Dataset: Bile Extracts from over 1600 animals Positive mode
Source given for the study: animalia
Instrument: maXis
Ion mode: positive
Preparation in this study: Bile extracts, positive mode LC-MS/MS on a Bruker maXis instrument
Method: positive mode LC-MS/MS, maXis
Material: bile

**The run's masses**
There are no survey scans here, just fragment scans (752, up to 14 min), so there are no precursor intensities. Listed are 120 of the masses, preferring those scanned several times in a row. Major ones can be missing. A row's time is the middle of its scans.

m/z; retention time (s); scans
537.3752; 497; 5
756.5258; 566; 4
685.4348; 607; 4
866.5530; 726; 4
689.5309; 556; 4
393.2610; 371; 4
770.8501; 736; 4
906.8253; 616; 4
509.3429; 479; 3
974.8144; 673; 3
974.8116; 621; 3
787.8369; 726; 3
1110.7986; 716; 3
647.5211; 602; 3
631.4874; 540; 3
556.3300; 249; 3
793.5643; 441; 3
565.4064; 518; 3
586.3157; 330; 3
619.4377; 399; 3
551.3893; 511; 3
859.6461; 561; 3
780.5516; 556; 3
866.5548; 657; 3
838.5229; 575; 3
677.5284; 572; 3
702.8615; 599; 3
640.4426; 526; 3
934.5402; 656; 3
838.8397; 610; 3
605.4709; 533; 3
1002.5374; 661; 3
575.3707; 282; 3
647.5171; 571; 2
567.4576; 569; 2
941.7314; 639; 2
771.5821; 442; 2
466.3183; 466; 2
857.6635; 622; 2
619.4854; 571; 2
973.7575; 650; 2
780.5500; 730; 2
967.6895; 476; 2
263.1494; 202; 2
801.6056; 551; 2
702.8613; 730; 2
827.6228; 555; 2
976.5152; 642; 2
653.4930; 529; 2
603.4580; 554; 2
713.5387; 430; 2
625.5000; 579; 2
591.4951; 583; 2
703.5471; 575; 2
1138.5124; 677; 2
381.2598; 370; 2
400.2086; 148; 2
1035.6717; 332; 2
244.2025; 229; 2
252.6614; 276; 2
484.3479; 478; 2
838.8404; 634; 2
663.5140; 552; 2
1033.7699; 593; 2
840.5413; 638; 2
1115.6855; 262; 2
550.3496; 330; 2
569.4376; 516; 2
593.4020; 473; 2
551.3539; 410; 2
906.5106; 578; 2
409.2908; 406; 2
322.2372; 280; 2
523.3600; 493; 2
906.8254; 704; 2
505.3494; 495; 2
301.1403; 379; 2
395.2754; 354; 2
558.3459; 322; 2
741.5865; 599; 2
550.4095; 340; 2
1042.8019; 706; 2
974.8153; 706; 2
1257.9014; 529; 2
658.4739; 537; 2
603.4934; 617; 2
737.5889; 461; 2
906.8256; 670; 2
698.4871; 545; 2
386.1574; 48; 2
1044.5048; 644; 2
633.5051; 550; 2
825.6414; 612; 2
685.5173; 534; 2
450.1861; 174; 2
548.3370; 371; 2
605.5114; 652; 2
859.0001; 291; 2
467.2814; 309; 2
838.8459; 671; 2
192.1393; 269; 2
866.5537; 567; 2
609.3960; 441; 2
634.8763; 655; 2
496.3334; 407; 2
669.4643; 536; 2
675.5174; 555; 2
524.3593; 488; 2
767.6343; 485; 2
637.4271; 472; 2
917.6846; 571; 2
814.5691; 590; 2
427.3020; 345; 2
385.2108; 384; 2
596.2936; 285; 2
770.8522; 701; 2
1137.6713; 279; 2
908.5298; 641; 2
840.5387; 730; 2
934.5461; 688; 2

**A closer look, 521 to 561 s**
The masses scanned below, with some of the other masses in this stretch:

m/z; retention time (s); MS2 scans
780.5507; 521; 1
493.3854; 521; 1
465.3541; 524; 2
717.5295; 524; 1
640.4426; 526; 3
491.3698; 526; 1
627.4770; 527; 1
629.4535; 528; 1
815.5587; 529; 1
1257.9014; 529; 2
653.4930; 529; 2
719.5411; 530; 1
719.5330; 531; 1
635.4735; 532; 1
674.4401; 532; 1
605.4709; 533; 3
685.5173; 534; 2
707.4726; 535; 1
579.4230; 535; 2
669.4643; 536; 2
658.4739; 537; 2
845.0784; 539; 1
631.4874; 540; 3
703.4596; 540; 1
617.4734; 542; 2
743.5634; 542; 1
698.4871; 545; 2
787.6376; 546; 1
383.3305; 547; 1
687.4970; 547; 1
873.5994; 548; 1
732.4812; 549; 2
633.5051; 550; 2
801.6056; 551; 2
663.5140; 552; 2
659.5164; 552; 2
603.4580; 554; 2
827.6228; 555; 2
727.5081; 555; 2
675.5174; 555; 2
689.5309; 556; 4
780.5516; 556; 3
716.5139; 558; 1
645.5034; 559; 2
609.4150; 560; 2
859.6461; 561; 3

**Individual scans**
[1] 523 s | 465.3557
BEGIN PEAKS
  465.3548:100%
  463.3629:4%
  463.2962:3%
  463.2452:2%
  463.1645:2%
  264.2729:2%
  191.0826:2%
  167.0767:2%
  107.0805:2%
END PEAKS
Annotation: Tentative composition C28H49O5+. Another ion of the same compound would help confirm this.

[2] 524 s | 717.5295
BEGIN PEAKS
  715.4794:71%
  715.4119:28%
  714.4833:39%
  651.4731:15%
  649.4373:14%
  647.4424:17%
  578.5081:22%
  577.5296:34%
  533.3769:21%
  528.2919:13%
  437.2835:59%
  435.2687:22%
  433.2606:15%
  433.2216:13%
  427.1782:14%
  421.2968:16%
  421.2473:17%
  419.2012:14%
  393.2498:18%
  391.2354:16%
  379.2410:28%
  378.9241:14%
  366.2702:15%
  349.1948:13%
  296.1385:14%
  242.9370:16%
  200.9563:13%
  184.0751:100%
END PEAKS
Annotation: Tentative composition C42H74N2O5P+. Another ion of the same compound would help confirm this.
Peak assignments: 184.0751 C12H10NO+ | 296.1385 C15H23NO3P+ | 419.2012 C23H32O5P+ | 421.2473 C24H38O4P+ | 433.2216 C23H34N2O4P+ | 433.2606 C24H38N2O3P+ | 435.2687 C25H40O4P+ | 437.2835 C25H42O4P+ | 533.3769 C32H54O4P+

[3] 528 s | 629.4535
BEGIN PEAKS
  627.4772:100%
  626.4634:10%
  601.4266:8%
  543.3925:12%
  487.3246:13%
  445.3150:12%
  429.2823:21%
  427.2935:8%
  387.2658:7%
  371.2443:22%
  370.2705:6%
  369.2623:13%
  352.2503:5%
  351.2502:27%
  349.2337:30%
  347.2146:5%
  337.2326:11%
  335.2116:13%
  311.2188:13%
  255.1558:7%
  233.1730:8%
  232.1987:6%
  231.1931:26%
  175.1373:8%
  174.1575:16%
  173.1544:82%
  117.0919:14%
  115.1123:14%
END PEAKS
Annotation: Tentative composition C37H66KO5+. Another ion of the same compound would help confirm this.
Peak assignments: 115.1123 C7H15O+ | 117.0919 C6H13O2+ | 173.1544 C10H21O2+ | 231.1931 C13H27O3+ | 233.1730 C12H25O4+ | 311.2188 C18H31O4+ | 335.2116 C22H32K+ | 349.2337 C21H33O4+ | 351.2502 C21H35O4+ | 369.2623 C21H37O5+ | 387.2658 C23H40KO2+ | 427.2935 C26H44KO2+ | 543.3925 C36H56KO+ | 601.4266 C35H62KO5+ (C2H4 lost)

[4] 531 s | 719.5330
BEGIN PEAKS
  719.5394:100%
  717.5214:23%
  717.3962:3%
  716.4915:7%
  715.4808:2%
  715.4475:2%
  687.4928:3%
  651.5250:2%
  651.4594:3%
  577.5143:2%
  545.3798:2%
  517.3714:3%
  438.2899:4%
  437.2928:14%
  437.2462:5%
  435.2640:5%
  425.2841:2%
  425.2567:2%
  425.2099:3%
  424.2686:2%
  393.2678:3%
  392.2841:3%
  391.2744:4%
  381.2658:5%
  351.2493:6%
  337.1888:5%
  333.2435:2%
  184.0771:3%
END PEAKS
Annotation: Tentative composition C39H77NO8P+. What was isolated is the M+1 isotope of that ion.

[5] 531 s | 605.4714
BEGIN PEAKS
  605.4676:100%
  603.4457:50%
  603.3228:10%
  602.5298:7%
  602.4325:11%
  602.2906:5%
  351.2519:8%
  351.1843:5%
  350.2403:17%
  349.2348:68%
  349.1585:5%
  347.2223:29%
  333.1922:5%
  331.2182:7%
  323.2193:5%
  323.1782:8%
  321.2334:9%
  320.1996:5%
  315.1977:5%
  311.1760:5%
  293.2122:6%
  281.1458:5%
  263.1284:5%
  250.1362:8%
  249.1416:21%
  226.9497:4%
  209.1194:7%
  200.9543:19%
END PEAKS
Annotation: Tentative composition C35H66NaO6+. A better scan would help confirm this.

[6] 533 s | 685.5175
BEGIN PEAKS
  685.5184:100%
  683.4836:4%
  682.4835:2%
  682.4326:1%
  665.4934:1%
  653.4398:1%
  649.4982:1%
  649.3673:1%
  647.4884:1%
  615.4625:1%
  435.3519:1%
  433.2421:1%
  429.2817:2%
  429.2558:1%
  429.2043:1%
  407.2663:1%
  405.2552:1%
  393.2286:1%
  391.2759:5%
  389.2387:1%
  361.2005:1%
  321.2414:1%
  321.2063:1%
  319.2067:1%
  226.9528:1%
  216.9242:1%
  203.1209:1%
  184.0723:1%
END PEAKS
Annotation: Tentative composition C39H74O7P+. Another ion of the same compound would help confirm this.

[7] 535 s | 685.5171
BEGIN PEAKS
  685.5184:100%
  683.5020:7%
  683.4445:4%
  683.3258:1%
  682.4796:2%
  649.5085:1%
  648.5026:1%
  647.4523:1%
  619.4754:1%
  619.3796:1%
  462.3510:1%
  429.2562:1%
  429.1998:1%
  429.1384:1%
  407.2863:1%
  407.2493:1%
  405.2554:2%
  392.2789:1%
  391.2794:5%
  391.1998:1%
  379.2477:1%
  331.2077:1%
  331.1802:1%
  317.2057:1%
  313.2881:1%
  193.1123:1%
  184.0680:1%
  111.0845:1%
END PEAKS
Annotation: Tentative composition C39H74O7P+. Another ion of the same compound would help confirm this.

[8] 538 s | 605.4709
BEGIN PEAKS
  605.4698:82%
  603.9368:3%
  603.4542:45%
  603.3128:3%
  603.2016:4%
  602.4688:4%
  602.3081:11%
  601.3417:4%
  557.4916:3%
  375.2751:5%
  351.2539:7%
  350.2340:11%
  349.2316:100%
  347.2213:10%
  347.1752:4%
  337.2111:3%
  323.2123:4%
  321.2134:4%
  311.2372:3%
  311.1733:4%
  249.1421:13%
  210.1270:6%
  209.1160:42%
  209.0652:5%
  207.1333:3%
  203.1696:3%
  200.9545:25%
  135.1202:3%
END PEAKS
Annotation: Tentative composition C35H66NaO6+. A better scan would help confirm this.
Peak assignments: 347.2213 C19H32NaO4+ | 349.2316 C19H34NaO4+ | 351.2539 C21H35O4+ | 375.2751 C20H39O6+ | 605.4698 precursor

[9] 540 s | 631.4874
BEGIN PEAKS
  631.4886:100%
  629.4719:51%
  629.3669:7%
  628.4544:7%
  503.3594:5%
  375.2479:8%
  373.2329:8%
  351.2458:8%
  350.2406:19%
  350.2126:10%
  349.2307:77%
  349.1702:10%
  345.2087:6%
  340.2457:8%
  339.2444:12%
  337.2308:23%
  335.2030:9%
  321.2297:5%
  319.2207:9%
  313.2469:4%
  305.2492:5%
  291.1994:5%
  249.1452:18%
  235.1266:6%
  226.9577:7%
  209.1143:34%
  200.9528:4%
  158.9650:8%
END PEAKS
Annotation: Ion formula C37H68NaO6+; adduct and structure open. A better scan would help confirm this.

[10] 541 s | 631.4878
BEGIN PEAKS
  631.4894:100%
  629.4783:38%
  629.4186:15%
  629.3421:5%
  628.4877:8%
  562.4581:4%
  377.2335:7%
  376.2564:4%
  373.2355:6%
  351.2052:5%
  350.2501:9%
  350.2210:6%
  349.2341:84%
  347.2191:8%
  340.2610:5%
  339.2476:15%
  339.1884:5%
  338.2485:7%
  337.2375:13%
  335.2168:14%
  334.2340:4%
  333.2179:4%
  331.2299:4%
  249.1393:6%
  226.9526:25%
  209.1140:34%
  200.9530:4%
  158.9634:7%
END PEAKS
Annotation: C37H68NaO6+; most likely C37H68O6 as [M+Na]+. No structure assigned. Class: Glycerolipids. A better scan would help confirm this.
Peak assignments: 209.1140 C10H18NaO3+ | 335.2168 C18H32NaO4+ | 339.2476 C18H36NaO4+ | 373.2355 C21H34NaO4+ | 631.4894 precursor

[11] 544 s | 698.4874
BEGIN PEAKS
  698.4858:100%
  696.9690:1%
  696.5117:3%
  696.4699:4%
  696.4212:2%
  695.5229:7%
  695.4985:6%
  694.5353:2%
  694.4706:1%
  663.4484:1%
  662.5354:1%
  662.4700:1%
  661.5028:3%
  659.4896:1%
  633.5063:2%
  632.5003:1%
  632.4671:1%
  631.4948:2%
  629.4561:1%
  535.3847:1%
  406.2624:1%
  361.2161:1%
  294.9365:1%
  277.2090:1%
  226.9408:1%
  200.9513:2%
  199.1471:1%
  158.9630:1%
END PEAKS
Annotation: Mass differences fit H2O + NH3 to 663.4484, 2 H2O to 662.4700. No formula scored well. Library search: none.

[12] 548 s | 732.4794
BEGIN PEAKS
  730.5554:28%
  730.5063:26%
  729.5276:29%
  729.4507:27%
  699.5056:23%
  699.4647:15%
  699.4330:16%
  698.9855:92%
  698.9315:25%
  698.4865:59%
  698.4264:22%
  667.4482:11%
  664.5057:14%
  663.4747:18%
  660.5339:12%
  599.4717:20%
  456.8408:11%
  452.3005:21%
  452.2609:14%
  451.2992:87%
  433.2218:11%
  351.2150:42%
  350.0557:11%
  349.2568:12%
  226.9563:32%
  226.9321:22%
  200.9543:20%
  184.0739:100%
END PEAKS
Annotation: Tentatively the lipid PS 32:2 (C38H70NO10P, [M+H]+).

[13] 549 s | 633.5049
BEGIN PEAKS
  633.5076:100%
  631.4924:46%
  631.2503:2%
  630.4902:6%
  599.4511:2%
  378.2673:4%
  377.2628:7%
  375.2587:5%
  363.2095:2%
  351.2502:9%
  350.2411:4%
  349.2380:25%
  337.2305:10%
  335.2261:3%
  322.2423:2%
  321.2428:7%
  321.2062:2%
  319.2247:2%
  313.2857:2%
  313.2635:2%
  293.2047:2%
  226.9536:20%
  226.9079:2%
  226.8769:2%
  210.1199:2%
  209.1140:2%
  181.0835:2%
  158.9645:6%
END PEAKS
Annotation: Ion formula C39H69O6+; adduct and structure open. A better scan would help confirm this.

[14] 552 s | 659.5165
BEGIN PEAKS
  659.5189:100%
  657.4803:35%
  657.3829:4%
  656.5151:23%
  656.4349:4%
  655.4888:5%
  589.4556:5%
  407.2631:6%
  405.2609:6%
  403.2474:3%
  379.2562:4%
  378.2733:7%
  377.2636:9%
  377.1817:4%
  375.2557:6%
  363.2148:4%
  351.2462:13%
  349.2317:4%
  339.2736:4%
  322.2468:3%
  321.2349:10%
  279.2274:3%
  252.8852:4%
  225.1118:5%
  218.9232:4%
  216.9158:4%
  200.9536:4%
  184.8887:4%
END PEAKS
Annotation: Ion formula C39H72NaO6+; adduct and structure open. A better scan would help confirm this.

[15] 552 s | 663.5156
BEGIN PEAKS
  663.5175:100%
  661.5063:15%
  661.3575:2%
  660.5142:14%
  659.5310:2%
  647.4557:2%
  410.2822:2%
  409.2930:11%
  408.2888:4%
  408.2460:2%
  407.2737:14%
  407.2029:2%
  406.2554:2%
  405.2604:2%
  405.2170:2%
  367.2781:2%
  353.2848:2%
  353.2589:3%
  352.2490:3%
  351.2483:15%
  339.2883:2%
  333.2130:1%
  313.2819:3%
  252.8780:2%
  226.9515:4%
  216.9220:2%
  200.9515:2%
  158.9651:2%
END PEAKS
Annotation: Tentative composition C38H72NaO7+. A better scan would help confirm this.

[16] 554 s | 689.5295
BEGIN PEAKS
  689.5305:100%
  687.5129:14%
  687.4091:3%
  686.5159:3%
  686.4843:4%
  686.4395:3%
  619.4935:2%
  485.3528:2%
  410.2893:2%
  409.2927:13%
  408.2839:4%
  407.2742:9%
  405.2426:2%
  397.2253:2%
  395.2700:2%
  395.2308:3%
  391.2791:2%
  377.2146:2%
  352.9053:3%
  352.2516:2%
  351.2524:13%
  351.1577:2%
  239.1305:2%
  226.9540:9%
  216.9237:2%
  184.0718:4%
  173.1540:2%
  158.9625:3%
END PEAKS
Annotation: Ion formula C40H74NaO7+; adduct and structure open. A better scan would help confirm this.

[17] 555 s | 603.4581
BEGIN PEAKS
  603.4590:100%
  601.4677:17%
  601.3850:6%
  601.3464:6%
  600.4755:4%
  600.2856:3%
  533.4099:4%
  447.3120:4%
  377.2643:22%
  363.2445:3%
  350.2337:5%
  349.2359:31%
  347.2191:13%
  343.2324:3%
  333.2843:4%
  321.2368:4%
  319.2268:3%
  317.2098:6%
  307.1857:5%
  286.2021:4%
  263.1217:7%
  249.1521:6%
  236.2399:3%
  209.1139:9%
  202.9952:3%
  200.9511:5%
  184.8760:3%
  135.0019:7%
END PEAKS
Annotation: Tentative composition C35H64NaO6+.

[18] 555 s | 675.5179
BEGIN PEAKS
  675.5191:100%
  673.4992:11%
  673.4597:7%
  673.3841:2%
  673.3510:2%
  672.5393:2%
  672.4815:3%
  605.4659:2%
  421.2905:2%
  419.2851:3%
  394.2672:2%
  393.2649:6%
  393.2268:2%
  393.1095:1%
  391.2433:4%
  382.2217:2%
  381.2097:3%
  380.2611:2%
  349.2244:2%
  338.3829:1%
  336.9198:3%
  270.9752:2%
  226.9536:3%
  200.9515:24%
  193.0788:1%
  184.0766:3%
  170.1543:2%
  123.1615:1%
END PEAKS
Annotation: Tentative composition C39H72NaO7+. Another ion of the same compound would help confirm this.

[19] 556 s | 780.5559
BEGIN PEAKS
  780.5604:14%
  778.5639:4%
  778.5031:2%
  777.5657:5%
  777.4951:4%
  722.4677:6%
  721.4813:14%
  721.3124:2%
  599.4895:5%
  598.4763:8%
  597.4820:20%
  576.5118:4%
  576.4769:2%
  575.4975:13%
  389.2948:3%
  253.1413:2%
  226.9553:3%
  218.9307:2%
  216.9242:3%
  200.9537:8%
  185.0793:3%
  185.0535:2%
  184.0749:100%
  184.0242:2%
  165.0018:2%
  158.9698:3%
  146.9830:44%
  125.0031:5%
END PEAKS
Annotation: Tentative composition C42H80NNaO8P+.
Peak assignments: 184.0749 C12H10NO+ | 200.9537 C4H3NaO6P+ | 721.4813 C39H71NaO8P+ (C3H9N lost) | 722.4677 C38H70NNaO8P+ (C4H10 lost)

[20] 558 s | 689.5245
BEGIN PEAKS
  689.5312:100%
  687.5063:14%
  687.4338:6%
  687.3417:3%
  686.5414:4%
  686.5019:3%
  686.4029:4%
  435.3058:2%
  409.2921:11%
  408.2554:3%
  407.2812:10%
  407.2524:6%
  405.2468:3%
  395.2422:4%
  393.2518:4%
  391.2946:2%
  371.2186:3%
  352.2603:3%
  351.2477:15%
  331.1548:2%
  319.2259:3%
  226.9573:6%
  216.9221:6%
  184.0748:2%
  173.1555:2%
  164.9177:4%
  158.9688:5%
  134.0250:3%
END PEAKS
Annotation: Ion formula C40H74NaO7+; adduct and structure open. A better scan would help confirm this.

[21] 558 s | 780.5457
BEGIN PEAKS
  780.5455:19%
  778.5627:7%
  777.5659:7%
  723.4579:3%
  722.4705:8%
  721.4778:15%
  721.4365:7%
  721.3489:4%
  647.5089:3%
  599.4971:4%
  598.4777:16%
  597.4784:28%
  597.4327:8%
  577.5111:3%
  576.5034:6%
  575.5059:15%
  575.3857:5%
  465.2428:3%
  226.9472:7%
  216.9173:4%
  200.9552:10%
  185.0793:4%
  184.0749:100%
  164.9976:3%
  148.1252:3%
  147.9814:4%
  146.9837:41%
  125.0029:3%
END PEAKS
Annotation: Tentative composition C42H80NNaO8P+.
Peak assignments: 146.9837 C4H4O4P+ | 184.0749 C12H10NO+ | 200.9552 C4H3NaO6P+ | 575.5059 C37H67O4+ | 721.4778 C39H71NaO8P+ (C3H9N lost) | 722.4705 C38H70NNaO8P+ (C4H10 lost) | 780.5455 precursor

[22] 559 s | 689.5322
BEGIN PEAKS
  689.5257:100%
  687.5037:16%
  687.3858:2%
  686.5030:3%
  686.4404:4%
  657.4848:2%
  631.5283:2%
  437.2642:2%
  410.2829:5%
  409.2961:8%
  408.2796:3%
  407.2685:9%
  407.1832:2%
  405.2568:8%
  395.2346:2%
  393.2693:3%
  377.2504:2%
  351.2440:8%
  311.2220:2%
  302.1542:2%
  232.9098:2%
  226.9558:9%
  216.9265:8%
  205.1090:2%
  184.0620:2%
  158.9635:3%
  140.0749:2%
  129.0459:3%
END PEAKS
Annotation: Ion formula C40H74NaO7+; adduct and structure open. A better scan would help confirm this.

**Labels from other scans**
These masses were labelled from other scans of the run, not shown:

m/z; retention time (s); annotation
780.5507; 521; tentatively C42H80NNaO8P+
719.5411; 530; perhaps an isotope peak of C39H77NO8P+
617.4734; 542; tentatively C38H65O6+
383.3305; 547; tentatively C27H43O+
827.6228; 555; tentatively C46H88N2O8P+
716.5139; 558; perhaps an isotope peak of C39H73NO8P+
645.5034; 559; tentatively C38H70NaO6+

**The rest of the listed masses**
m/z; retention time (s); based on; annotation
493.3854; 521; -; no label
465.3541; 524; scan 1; tentatively C28H49O5+
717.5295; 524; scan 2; tentatively C42H74N2O5P+
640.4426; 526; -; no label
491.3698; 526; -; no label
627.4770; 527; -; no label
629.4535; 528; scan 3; tentatively C37H66KO5+
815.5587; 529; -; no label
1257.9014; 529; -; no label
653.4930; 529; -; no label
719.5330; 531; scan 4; perhaps an isotope peak of C39H77NO8P+
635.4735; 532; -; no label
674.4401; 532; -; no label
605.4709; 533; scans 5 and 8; tentatively C35H66NaO6+
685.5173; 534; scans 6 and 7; tentatively C39H74O7P+
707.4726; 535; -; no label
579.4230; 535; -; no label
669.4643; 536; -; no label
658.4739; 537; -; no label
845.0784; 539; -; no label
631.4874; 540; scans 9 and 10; probably C37H68O6 [M+Na]+
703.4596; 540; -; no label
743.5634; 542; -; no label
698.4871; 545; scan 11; no label
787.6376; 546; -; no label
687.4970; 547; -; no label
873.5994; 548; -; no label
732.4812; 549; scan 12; tentatively PS 32:2, C38H70NO10P [M+H]+
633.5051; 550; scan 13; probably C39H69O6+
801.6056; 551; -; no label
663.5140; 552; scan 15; tentatively C38H72NaO7+
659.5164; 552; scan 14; probably C39H72NaO6+
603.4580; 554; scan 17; tentatively C35H64NaO6+
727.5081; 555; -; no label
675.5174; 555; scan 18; tentatively C39H72NaO7+
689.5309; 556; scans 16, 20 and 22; probably C40H74NaO7+
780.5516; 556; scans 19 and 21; tentatively C42H80NNaO8P+
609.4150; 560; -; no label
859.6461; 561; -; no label